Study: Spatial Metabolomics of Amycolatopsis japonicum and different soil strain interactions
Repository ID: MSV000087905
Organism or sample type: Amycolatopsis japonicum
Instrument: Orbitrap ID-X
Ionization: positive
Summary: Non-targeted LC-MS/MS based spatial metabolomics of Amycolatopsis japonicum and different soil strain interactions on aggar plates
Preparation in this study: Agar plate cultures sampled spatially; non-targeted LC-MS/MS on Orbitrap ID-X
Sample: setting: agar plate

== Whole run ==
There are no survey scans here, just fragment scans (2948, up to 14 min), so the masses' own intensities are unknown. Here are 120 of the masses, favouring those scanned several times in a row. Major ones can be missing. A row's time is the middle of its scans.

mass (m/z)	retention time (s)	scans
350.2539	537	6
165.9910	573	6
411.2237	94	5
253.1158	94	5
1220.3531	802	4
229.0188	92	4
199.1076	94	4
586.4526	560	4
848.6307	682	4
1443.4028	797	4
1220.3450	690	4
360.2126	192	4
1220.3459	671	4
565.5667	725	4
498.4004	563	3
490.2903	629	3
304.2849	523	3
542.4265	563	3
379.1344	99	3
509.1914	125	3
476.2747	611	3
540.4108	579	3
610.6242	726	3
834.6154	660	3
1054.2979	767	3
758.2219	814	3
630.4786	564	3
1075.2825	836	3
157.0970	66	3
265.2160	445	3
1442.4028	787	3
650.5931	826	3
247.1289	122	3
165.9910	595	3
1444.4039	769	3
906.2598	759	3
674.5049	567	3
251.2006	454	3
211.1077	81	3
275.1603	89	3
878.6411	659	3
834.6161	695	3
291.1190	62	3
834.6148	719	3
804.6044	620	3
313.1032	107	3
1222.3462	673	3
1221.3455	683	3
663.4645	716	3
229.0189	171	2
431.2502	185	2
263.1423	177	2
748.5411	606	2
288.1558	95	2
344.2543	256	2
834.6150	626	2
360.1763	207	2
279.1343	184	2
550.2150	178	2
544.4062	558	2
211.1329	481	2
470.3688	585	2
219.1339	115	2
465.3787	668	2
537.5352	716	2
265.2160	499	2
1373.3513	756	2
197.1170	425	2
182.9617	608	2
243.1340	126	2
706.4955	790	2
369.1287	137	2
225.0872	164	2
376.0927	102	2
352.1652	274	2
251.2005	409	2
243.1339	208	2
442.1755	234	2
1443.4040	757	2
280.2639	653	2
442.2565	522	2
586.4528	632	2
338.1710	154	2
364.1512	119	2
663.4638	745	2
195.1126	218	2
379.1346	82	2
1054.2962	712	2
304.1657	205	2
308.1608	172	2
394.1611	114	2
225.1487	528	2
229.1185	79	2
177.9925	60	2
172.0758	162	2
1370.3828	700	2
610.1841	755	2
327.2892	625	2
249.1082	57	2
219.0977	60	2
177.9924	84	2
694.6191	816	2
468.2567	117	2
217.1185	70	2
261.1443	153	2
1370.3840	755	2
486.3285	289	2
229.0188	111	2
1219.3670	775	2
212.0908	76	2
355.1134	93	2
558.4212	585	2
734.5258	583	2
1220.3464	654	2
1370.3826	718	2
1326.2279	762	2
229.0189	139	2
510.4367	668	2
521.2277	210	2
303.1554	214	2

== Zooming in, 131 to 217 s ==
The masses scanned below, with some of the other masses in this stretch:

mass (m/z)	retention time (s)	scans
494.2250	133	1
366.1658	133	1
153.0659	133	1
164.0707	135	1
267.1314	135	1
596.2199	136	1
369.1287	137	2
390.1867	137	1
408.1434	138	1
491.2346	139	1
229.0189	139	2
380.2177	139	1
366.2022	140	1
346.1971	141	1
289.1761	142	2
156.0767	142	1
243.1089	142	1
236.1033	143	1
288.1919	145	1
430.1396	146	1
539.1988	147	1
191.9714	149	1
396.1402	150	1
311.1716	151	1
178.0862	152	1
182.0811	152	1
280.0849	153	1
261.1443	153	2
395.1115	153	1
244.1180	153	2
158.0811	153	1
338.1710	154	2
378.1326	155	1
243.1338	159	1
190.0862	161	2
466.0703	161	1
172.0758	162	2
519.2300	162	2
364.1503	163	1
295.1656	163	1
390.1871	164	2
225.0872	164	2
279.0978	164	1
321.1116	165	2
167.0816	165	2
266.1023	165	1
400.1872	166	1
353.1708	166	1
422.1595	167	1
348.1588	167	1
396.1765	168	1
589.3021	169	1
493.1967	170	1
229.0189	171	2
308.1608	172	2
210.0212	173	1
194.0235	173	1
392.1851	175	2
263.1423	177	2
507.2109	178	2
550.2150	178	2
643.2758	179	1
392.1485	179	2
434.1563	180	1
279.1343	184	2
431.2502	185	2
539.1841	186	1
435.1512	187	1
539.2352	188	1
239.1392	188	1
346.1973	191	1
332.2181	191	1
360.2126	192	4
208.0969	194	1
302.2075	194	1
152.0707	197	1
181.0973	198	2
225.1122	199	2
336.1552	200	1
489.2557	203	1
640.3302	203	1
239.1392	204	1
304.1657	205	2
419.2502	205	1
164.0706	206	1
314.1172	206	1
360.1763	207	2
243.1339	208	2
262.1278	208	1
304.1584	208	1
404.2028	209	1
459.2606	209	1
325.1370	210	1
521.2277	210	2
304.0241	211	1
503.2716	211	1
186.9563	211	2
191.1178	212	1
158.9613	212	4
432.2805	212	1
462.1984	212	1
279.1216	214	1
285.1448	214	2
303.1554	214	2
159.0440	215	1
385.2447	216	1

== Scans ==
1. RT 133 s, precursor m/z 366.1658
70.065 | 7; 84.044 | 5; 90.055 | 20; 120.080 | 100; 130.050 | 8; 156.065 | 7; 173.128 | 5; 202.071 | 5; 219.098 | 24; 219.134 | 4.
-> Ion C17H24N3O6+, likely [M+H]+ of C17H23N3O6; structure open. Likely class: Carboxylic acids and derivatives.
Fragment ions: 70.065 = C4H8N+; 84.044 = C4H6NO+; 90.055 = C3H8NO2+; 120.080 = C8H10N+; 130.050 = C5H8NO3+; 156.065 = C7H10NO3+; 173.128 = C8H17N2O2+ (loss of C9H7NO4); 202.071 = C8H12NO5+ (loss of C9H12N2O); 219.098 = C8H15N2O5+ (loss of C9H9NO)
Ranked candidates for C17H23N3O6 [M+H]+: CC(NC(=O)CCC(NC(=O)C(N)Cc1ccccc1)C(=O)O)C(=O)O (in silico): 16%; none of these: 84%

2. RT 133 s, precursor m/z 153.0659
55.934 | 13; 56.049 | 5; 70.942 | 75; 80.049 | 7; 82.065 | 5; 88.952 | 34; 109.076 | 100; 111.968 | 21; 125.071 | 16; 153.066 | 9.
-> Ion C7H9N2O2+, likely [M+H]+ of C7H8N2O2; structure open. Much of the strong signal is not assigned to this ion.

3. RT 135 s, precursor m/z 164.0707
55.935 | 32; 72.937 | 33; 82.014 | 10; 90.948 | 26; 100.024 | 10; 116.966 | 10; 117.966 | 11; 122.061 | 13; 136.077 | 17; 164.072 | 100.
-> Ion formula C9H10NO2+; adduct and structure open. This scan alone may not settle the call.

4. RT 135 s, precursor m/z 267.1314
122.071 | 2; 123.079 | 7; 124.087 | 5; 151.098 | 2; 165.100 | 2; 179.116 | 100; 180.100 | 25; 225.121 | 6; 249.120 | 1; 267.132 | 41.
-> Ion C11H20N2NaO4+, likely [M+Na]+ of C11H20N2O4; structure open. Likely class: Carboxylic acids and derivatives.
Fragment ions: 179.116 = C8H16N2NaO+ (loss of C3H4O3); 180.100 = C8H15NNaO2+ (loss of C3H5NO2); 225.121 = C9H18N2NaO3+ (loss of C2H2O); 267.132 = precursor
Ranked candidates for C11H20N2O4 [M+Na]+: CC(=O)NCCCCCC(NC(C)=O)C(=O)O (in silico): 8%; CC(=O)NC(CCCCN(C)C(C)=O)C(=O)O (in silico): 7%; none of these: 85%

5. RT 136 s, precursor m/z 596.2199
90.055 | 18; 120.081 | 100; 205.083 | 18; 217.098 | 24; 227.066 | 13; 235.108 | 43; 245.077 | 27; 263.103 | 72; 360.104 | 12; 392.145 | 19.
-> Ion C25H34N5O12+, likely [M+H]+ of C25H33N5O12; structure open.
Fragment ions: 90.055 = C3H8NO2+; 120.081 = C8H10N+; 227.066 = C9H11N2O5+; 235.108 = C12H15N2O3+; 245.077 = C9H13N2O6+; 263.103 = C13H15N2O4+; 360.104 = C15H20O10+•; 392.145 = C18H22N3O7+

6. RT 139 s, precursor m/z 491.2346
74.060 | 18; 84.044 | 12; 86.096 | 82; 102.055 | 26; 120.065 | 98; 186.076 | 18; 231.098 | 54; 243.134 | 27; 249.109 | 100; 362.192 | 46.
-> Ion C20H35N4O10+, likely [M+H]+ of C20H34N4O10; structure open.
Fragment ions: 74.060 = C3H8NO+; 84.044 = C4H6NO+; 86.096 = C5H12N+; 102.055 = C4H8NO2+; 120.065 = C4H10NO3+; 186.076 = C8H12NO4+; 231.098 = C9H15N2O5+; 243.134 = C11H19N2O4+; 249.109 = C9H17N2O6+; 362.192 = C15H28N3O7+ (loss of C5H7NO3)

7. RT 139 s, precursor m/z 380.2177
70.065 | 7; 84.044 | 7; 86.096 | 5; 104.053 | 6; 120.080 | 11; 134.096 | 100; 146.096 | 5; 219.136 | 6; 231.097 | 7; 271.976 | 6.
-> Ion formula probably C19H30N3O5+. Another ion of the same compound would help confirm this.
Fragment ions: 70.065 = C4H8N+; 84.044 = C4H6NO+; 86.096 = C5H12N+; 120.080 = C8H10N+; 134.096 = C9H12N+; 146.096 = C10H12N+; 231.097 = C9H15N2O5+ (loss of C10H15N)

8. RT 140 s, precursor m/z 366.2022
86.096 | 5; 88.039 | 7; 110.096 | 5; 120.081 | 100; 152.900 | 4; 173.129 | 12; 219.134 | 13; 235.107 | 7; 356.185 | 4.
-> Ion C18H28N3O5+, likely [M+H]+ of C18H27N3O5; structure open.
Fragment ions: 86.096 = C5H12N+; 88.039 = C3H6NO2+; 110.096 = C7H12N+; 120.081 = C8H10N+; 173.129 = C8H17N2O2+ (loss of C10H11NO3); 219.134 = C9H19N2O4+ (loss of C9H9NO); 235.107 = C12H15N2O3+ (loss of C6H13NO2)
Ranked candidates for C18H27N3O5 [M+H]+: Phe-Thr-Val, CC(C)C(NC(=O)C(NC(=O)C(N)Cc1ccccc1)C(C)O)C(=O)O: 20%; Phe-Ile-Ser, CCC(C)C(NC(=O)C(N)Cc1ccccc1)C(=O)NC(CO)C(=O)O: 10%; Phe-Ser-Ile, CCC(C)C(NC(=O)C(CO)NC(=O)C(N)Cc1ccccc1)C(=O)O: 7%; Phe-Leu-Ser, CC(C)CC(NC(=O)C(N)Cc1ccccc1)C(=O)NC(CO)C(=O)O: 7%; Ser-Phe-Leu, CC(C)CC(NC(=O)C(Cc1ccccc1)NC(=O)C(N)CO)C(=O)O: 5%; none of these: 51%

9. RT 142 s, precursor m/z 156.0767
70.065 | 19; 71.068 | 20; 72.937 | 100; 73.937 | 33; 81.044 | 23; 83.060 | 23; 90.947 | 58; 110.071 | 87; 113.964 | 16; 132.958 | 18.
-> Ion formula C6H10N3O2+; adduct and structure open. Much of the strong signal is not assigned to this ion.

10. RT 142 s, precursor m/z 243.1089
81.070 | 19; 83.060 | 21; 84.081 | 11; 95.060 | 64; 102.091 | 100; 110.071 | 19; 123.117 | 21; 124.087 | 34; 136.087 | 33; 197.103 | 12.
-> Ion formula C9H15N4O4+; adduct and structure open. Likely class: Carboxylic acids and derivatives.
Fragment ions: 81.070 = C6H9+ (loss of C3H6N4O4); 83.060 = C4H7N2+ (loss of C5H8N2O4); 84.081 = C5H10N+ (loss of C4H5N3O4); 95.060 = C5H7N2+ (loss of C4H8N2O4); 102.091 = C5H12NO+ (loss of C4H3N3O3); 110.071 = C5H8N3+ (loss of C4H7NO4); 124.087 = C6H10N3+ (loss of C3H5NO4); 136.087 = C7H10N3+ (loss of C2H5NO4); 197.103 = C8H13N4O2+ (loss of CH2O2)

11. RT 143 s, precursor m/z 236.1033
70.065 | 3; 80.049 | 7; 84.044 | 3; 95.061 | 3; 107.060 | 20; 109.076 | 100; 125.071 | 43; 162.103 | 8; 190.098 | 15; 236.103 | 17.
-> Ion C11H14N3O3+, likely [M+H]+ of C11H13N3O3; structure open.
Fragment ions: 80.049 = C5H6N+ (loss of C6H8N2O3); 107.060 = C6H7N2+ (loss of C5H7NO3); 109.076 = C6H9N2+ (loss of C5H5NO3); 125.071 = C6H9N2O+ (loss of C5H5NO2); 162.103 = C9H12N3+ (loss of C2H2O3); 190.098 = C10H12N3O+ (loss of CH2O2); 236.103 = precursor
Ranked candidates for C11H13N3O3 [M+H]+: Cc1cnc(CN2C(=O)CCC2C(=O)O)cn1 (in silico): 14%; Cc1nccnc1CN1C(=O)CCC1C(=O)O (in silico): 3%; none of these: 83%

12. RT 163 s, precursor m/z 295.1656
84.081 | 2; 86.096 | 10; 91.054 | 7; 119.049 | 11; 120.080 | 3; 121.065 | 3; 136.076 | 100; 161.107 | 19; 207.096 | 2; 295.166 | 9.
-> [M+H]+ of C15H22N2O4: H-Tyr-Leu-OH, CC(C)CC(NC(=O)C(N)Cc1ccc(O)cc1)C(=O)O, or an isomer much like it. Likely class: Carboxylic acids and derivatives.
Fragment ions: 86.096 = C5H12N+; 91.054 = C7H7+; 119.049 = C8H7O+ (loss of C7H16N2O3); 136.076 = C8H10NO+ (loss of C7H13NO3); 161.107 = C10H13N2+ (loss of C5H10O4); 295.166 = precursor
Ranked candidates for C15H22N2O4 [M+H]+: H-Tyr-Leu-OH, CC(C)CC(NC(=O)C(N)Cc1ccc(O)cc1)C(=O)O: 39%; H-Tyr-Ile-OH, CCC(C)C(NC(=O)C(N)Cc1ccc(O)cc1)C(=O)O: 9%; none of these: 52%

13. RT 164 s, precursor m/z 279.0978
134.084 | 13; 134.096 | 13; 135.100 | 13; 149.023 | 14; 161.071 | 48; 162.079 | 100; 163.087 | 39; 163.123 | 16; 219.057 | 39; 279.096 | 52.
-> Ion formula probably C13H15N2O5+.
Fragment ions: 134.084 = C8H10N2+•; 134.096 = C9H12N+ (loss of C4H3NO5); 149.023 = C8H5O3+ (loss of C5H10N2O2); 161.071 = C9H9N2O+ (loss of C4H6O4); 162.079 = C9H10N2O+•; 163.087 = C9H11N2O+ (loss of C4H4O4); 163.123 = C10H15N2+ (loss of C3O5); 279.096 = precursor

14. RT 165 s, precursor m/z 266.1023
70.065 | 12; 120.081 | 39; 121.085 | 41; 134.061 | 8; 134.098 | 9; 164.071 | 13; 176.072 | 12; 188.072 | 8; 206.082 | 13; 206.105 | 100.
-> Ion formula probably C13H16NO5+. This scan alone may not settle the call.

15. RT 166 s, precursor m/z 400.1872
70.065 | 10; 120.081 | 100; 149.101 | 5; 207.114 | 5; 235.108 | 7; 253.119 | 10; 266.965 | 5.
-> [M+H]+ of C21H25N3O5; probably Phe-Ser-Phe, NC(Cc1ccccc1)C(=O)NC(CO)C(=O)NC(Cc1ccccc1)C(=O)O or a near isomer.
Fragment ions: 70.065 = C4H8N+; 120.081 = C8H10N+; 235.108 = C12H15N2O3+ (loss of C9H11NO2); 253.119 = C12H17N2O4+ (loss of C9H9NO)

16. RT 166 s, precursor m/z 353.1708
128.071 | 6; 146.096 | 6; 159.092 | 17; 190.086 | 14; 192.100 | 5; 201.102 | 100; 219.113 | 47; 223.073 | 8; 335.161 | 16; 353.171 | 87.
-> Ion C17H25N2O6+, likely [M+H]+ of C17H24N2O6; structure open.
Fragment ions: 128.071 = C6H10NO2+; 146.096 = C10H12N+; 159.092 = C10H11N2+ (loss of C7H14O6); 190.086 = C11H12NO2+ (loss of C6H13NO4); 201.102 = C12H13N2O+ (loss of C5H12O5); 219.113 = C12H15N2O2+ (loss of C5H10O4); 353.171 = precursor

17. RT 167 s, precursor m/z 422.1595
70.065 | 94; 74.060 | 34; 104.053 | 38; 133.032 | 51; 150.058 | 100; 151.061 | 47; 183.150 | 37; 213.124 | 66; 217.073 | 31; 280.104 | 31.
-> Ion C16H28N3O8S+, likely [M+H]+ of C16H27N3O8S; structure open. Likely class: Carboxylic acids and derivatives. This scan alone may not settle the call.
Fragment ions: 70.065 = C4H8N+; 74.060 = C3H8NO+; 104.053 = C4H10NS+; 133.032 = C5H9O2S+; 150.058 = C5H12NO2S+; 183.150 = C10H19N2O+; 213.124 = C10H17N2O3+; 217.073 = C12H11NO3+•; 280.104 = C13H16N2O5+•

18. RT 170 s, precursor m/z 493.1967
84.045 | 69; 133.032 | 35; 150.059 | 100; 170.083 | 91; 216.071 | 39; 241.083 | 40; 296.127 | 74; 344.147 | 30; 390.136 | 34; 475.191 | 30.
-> Ion C19H33N4O9S+, likely [M+H]+ of C19H32N4O9S; structure open.
Fragment ions: 84.045 = C4H6NO+; 133.032 = C5H9O2S+; 216.071 = C5H14NO8+; 241.083 = C13H11N3O2+•; 390.136 = C18H22N4O4S+•

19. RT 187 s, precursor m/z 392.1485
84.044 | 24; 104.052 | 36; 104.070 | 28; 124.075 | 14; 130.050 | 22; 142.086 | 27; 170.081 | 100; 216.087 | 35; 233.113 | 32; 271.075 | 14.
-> Ion C15H26N3O7S+, likely [M+H]+ of C15H25N3O7S; structure open. Likely class: Carboxylic acids and derivatives. This scan alone may not settle the call.
Fragment ions: 84.044 = C4H6NO+; 104.052 = C4H10NS+; 104.070 = C4H10NO2+; 124.075 = C7H10NO+; 130.050 = C5H8NO3+; 142.086 = C7H12NO2+; 170.081 = C8H12NO3+; 216.087 = C9H14NO5+ (loss of C6H12N2O2S); 233.113 = C9H17N2O5+ (loss of C6H9NO2S)
Ranked candidates for C15H25N3O7S [M+H]+: CSCCC(NC(=O)CCC(NC(=O)C(C)NC(C)=O)C(=O)O)C(=O)O (in silico): 13%; none of these: 87%

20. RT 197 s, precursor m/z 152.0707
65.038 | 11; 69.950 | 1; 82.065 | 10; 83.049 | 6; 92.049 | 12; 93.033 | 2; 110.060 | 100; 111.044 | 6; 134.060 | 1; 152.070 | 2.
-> Neutral formula C8H9NO2 ([M+H]+); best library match Acetaminophen, SMILES CC(=O)Nc1ccc(O)cc1. The isomer 2-Acetamidophenol (CC(=O)Nc1ccccc1O) fits about as well.
Fragment ions: 65.038 = C5H5+ (loss of C3H5NO2); 82.065 = C5H8N+ (loss of C3H2O2); 92.049 = C6H6N+ (loss of C2H4O2); 93.033 = C6H5O+ (loss of C2H5NO); 110.060 = C6H8NO+ (loss of C2H2O); 111.044 = C6H7O2+ (loss of C2H3N); 134.060 = C8H8NO+ (loss of H2O); 152.070 = precursor

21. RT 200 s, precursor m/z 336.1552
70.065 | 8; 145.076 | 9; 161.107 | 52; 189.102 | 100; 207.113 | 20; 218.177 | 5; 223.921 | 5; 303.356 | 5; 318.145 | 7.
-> Ion C16H22N3O5+, likely [M+H]+ of C16H21N3O5; structure open. Likely class: Carboxylic acids and derivatives.
Fragment ions: 70.065 = C4H8N+; 145.076 = C9H9N2+ (loss of C7H13NO5); 161.107 = C10H13N2+ (loss of C6H9NO5); 189.102 = C11H13N2O+ (loss of C5H9NO4); 207.113 = C11H15N2O2+ (loss of C5H7NO3); 318.145 = C16H20N3O4+ (loss of H2O)

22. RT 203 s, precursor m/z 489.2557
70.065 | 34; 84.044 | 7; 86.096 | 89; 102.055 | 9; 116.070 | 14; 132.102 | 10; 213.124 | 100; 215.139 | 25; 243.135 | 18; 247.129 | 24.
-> Ion C21H37N4O9+, likely [M+H]+ of C21H36N4O9; structure open.
Fragment ions: 70.065 = C4H8N+; 84.044 = C4H6NO+; 86.096 = C5H12N+; 102.055 = C4H8NO2+; 116.070 = C5H10NO2+; 132.102 = C6H14NO2+; 213.124 = C10H17N2O3+; 215.139 = C10H19N2O3+; 247.129 = C10H19N2O5+

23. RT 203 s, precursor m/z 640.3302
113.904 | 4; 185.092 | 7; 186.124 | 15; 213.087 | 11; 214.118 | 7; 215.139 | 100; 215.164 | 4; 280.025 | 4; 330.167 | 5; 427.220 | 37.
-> Ion C28H46N7O10+, likely [M+H]+ of C28H45N7O10; structure open. Likely class: Peptidomimetics.
Fragment ions: 185.092 = C8H13N2O3+; 186.124 = C8H16N3O2+; 214.118 = C9H16N3O3+; 215.139 = C10H19N2O3+; 215.164 = C12H23O3+; 330.167 = C15H20N7O2+
Ranked candidates for C28H45N7O10 [M+H]+: CC(C)C(NC(=O)C1CCCN1C(=O)C(CC(=O)O)NC(=O)C1CCCN1C(=O)C(NC(=O)C(N)CC(N)=O)C(C)C)C(=O)O (in silico): 14%; none of these: 86%

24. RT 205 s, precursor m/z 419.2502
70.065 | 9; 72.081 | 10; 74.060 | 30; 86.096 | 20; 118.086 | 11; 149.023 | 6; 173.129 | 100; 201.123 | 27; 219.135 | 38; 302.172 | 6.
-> Ion C18H35N4O7+, likely [M+H]+ of C18H34N4O7; structure open. Likely class: Polypeptides.
Fragment ions: 70.065 = C4H8N+; 72.081 = C4H10N+; 74.060 = C3H8NO+; 86.096 = C5H12N+; 118.086 = C5H12NO2+; 149.023 = C8H5O3+; 173.129 = C8H17N2O2+; 201.123 = C9H17N2O3+

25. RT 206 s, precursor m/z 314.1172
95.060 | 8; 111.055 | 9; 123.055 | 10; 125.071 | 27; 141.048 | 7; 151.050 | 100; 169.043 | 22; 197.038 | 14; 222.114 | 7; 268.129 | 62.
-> Ion formula probably C13H20N3O4S+.
Fragment ions: 95.060 = C5H7N2+; 111.055 = C5H7N2O+; 123.055 = C6H7N2O+ (loss of C7H13NO3S); 125.071 = C6H9N2O+ (loss of C7H11NO3S); 141.048 = C6H9N2S+ (loss of C7H11NO4); 151.050 = C7H7N2O2+ (loss of C6H13NO2S); 169.043 = C7H9N2OS+ (loss of C6H11NO3); 197.038 = C8H9N2O2S+ (loss of C5H11NO2); 268.129 = C12H18N3O4+ (loss of CH2S)

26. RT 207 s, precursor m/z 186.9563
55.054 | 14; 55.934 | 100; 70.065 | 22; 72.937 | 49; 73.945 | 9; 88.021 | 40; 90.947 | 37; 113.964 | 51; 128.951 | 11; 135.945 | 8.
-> Reads as inorganic or metal-containing ion.

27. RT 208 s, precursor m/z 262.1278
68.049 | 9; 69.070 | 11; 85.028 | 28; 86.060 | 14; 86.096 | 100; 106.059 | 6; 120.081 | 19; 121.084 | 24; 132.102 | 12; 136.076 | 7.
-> Ion C11H20NO6+, likely [M+H]+ of C11H19NO6; structure open. Likely class: Carboxylic acids and derivatives.
Fragment ions: 68.049 = C4H6N+ (loss of C7H14O6); 69.070 = C5H9+ (loss of C6H11NO6); 85.028 = C4H5O2+ (loss of C7H15NO4); 86.060 = C4H8NO+ (loss of C7H12O5); 86.096 = C5H12N+ (loss of C6H8O6); 120.081 = C8H10N+; 132.102 = C6H14NO2+ (loss of C5H6O4); 136.076 = C8H10NO+
Ranked candidates for C11H19NO6 [M+H]+: CC(C)CC(NC(=O)CCC(O)C(=O)O)C(=O)O (in silico): 15%; none of these: 85%

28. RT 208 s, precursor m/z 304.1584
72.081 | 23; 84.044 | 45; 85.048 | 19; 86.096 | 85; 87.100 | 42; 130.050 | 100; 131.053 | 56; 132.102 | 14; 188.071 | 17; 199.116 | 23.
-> Ion C13H23N2O6+, likely [M+H]+ of C13H22N2O6; structure open. The selected precursor is its M+1 isotope peak.

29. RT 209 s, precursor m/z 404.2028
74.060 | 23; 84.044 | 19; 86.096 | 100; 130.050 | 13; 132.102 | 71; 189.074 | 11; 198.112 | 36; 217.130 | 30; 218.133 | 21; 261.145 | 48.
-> Small ions: 132.102 C6H14NO2+, 130.050 C5H8NO3+, 86.096 C5H12N+, 84.044 C4H6NO+, 74.060 C3H8NO+. Commonly read as 86.096 (leucine or isoleucine immonium), 84.044 (glutamate or glutamine fragment), though other structures fit.

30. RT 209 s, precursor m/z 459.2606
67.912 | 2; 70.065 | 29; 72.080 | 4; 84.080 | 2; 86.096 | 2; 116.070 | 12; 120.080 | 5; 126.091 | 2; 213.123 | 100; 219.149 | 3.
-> Ion formula C24H35N4O5+; adduct and structure open. Likely class: Polypeptides.
Fragment ions: 70.065 = C4H8N+; 72.080 = C4H10N+; 116.070 = C5H10NO2+; 120.080 = C8H10N+; 213.123 = C10H17N2O3+

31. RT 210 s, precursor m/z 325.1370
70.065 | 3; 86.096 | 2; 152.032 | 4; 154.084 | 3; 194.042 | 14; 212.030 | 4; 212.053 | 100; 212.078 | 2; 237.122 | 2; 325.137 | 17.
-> Ion C13H22N2NaO6+, likely [M+Na]+ of C13H22N2O6; structure open. Likely class: Carboxylic acids and derivatives.
Fragment ions: 152.032 = C5H7NNaO3+ (loss of C8H15NO3); 194.042 = C7H9NNaO4+ (loss of C6H13NO2); 212.053 = C7H11NNaO5+ (loss of C6H11NO); 325.137 = precursor

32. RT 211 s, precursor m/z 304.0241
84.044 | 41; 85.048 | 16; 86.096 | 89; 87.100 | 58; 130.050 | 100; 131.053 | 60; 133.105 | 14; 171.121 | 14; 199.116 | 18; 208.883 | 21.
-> Small ions: 130.050 C5H8NO3+, 86.096 C5H12N+, 84.044 C4H6NO+. Commonly read as 86.096 (leucine or isoleucine immonium), 84.044 (glutamate or glutamine fragment), though other structures fit.

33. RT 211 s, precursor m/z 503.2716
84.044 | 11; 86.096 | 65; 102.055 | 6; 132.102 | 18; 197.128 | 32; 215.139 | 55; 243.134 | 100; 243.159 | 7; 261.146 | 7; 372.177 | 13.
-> [M+H]+ of C22H38N4O9; a weak lead is CC(C)CC(N)C(=O)NC(CCC(=O)O)C(=O)NC(CCC(=O)O)C(=O)NC(CC(C)C)C(=O)O or something close to it. Likely class: Polypeptides.
Fragment ions: 84.044 = C4H6NO+; 86.096 = C5H12N+; 102.055 = C4H8NO2+; 132.102 = C6H14NO2+; 197.128 = C10H17N2O2+; 215.139 = C10H19N2O3+; 243.134 = C11H19N2O4+
Ranked candidates for C22H38N4O9 [M+H]+: CC(C)CC(N)C(=O)NC(CCC(=O)O)C(=O)NC(CCC(=O)O)C(=O)NC(CC(C)C)C(=O)O: 28%; none of these: 72%

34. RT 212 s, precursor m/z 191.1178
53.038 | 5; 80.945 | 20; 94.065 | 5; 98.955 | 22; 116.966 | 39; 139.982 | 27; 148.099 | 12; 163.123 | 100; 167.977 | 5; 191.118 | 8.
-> Ion formula probably C11H15N2O+.
Fragment ions: 53.038 = C4H5+ (loss of C7H10N2O); 94.065 = C6H8N+ (loss of C5H7NO); 148.099 = C9H12N2+•; 163.123 = C10H15N2+ (loss of CO); 191.118 = precursor

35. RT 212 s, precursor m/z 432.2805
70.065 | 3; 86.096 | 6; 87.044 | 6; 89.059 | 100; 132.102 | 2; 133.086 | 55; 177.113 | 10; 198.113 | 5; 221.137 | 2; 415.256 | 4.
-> [M+NH4]+ of C18H38O10, probably Nonaethylene glycol, OCCOCCOCCOCCOCCOCCOCCOCCOCCO. Likely class: Organooxygen compounds.
Fragment ions: 87.044 = C4H7O2+; 89.059 = C4H9O2+ from *CCOCCO; 133.086 = C6H13O3+ from *CCOCCOCCO; 177.113 = C8H17O4+ from *CCOCCOCCOCCO; 198.113 = C10H16NO3+
Ranked candidates for C18H38O10 [M+NH4]+: Nonaethylene glycol, OCCOCCOCCOCCOCCOCCOCCOCCOCCO: 87%; none of these: 13%

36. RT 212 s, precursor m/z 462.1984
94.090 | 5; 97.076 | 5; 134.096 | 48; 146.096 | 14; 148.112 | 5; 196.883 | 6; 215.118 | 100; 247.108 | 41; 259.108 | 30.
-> Small ions: 148.112 C10H14N+, 146.096 C10H12N+, 134.096 C9H12N+, 97.076 C5H9N2+.

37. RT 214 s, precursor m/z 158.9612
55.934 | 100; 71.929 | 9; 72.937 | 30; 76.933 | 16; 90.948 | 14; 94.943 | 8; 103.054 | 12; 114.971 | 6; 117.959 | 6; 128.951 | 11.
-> Reads as inorganic or metal-containing ion.

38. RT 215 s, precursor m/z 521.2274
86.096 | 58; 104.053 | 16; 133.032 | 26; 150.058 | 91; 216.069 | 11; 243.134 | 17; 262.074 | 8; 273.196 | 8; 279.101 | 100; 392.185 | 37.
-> Ion C21H37N4O9S+, likely [M+H]+ of C21H36N4O9S; structure open. Likely class: Carboxylic acids and derivatives.
Fragment ions: 86.096 = C5H12N+; 104.053 = C4H10NS+; 133.032 = C5H9O2S+; 150.058 = C5H12NO2S+; 243.134 = C11H19N2O4+; 262.074 = C10H16NO5S+; 273.196 = C17H25N2O+; 392.185 = C16H30N3O6S+ (loss of C5H7NO3)

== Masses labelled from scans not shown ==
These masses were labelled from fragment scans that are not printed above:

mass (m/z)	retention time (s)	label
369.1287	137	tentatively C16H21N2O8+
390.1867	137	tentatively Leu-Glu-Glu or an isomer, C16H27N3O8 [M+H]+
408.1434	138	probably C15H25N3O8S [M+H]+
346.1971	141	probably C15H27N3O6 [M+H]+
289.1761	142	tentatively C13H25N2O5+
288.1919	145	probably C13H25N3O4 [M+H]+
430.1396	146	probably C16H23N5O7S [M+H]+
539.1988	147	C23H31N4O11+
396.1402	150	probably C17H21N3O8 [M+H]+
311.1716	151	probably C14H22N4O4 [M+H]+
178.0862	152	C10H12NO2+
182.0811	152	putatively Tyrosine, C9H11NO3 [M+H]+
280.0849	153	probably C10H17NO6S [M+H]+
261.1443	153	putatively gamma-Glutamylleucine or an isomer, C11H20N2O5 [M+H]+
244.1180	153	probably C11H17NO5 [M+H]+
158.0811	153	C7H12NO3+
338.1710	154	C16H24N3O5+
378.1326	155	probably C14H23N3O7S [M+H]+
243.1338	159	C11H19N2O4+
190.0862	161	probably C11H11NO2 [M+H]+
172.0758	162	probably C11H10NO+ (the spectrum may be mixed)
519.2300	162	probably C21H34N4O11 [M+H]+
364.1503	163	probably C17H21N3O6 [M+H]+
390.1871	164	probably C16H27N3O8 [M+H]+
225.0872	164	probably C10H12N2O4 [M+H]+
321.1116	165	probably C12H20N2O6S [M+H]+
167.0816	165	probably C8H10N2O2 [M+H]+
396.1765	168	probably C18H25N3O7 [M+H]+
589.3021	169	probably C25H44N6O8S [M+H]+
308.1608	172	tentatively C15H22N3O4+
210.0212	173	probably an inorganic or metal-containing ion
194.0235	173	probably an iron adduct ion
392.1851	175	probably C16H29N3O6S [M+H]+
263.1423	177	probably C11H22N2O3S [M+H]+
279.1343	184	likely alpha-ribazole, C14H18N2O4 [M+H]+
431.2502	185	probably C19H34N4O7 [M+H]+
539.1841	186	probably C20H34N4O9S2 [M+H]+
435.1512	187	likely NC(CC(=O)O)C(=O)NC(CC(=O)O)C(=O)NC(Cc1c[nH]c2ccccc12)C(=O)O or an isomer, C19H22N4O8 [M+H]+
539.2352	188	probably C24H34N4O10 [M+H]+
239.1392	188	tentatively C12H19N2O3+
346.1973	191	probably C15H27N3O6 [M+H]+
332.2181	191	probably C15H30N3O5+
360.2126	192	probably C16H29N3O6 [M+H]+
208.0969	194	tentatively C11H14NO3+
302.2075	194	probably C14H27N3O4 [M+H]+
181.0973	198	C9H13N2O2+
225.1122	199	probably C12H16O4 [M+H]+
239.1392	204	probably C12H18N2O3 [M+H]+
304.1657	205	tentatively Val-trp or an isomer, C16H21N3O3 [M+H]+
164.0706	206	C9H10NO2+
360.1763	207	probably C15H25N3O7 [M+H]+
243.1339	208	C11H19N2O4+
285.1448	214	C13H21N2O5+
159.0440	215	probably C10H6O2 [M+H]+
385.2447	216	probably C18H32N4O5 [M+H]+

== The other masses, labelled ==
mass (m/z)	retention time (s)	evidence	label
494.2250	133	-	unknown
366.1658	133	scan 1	probably C17H23N3O6 [M+H]+
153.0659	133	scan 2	probably C7H8N2O2 [M+H]+ (the spectrum may be mixed)
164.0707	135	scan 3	probably C9H10NO2+
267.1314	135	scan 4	probably C11H20N2O4 [M+Na]+
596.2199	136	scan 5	probably C25H33N5O12 [M+H]+
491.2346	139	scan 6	probably C20H34N4O10 [M+H]+
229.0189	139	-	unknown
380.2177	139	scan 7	tentatively C19H30N3O5+
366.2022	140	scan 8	probably C18H27N3O5 [M+H]+
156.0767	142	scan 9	probably C6H10N3O2+ (the spectrum may be mixed)
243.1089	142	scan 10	C9H15N4O4+
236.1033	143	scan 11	probably C11H13N3O3 [M+H]+
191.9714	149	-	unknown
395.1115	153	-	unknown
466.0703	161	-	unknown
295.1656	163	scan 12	H-Tyr-Leu-OH or an isomer, C15H22N2O4 [M+H]+
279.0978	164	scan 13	tentatively C13H15N2O5+
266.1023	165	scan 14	tentatively C13H16NO5+
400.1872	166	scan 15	likely Phe-Ser-Phe or an isomer, C21H25N3O5 [M+H]+
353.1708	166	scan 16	probably C17H24N2O6 [M+H]+
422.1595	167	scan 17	probably C16H27N3O8S [M+H]+
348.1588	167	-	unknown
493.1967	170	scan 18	probably C19H32N4O9S [M+H]+
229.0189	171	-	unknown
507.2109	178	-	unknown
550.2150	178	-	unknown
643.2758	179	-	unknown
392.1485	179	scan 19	probably C15H25N3O7S [M+H]+
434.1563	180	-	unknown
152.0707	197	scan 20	putatively Acetaminophen or an isomer, C8H9NO2 [M+H]+
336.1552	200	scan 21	probably C16H21N3O5 [M+H]+
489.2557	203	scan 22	probably C21H36N4O9 [M+H]+
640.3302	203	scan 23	probably C28H45N7O10 [M+H]+
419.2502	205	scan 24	probably C18H34N4O7 [M+H]+
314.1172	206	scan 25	tentatively C13H20N3O4S+
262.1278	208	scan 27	probably C11H19NO6 [M+H]+
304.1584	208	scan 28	perhaps an isotope peak of C13H23N2O6+
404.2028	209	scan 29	unknown
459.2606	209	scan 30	C24H35N4O5+
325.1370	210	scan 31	probably C13H22N2O6 [M+Na]+
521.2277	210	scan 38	probably C21H36N4O9S [M+H]+
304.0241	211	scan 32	unknown
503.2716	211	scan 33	tentatively CC(C)CC(N)C(=O)NC(CCC(=O)O)C(=O)NC(CCC(=O)O)C(=O)NC(CC(C)C)C(=O)O or an isomer, C22H38N4O9 [M+H]+
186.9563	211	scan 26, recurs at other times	probably an inorganic or metal-containing ion (perhaps background, or a peak's tail)
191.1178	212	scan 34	tentatively C11H15N2O+
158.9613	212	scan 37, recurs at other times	probably an inorganic or metal-containing ion (perhaps background, or a peak's tail)
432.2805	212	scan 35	likely Nonaethylene glycol, C18H38O10 [M+NH4]+, usually a lab contaminant
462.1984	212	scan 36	unknown
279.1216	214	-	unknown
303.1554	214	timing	probably [M+H]+ of the molecule that gives 325.1370 (C13H22N2O6)

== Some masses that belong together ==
- At 210 s, 2 masses probably come from one molecule, C13H22N2O6: 325.1370 [M+Na]+ and 303.1554 [M+H]+.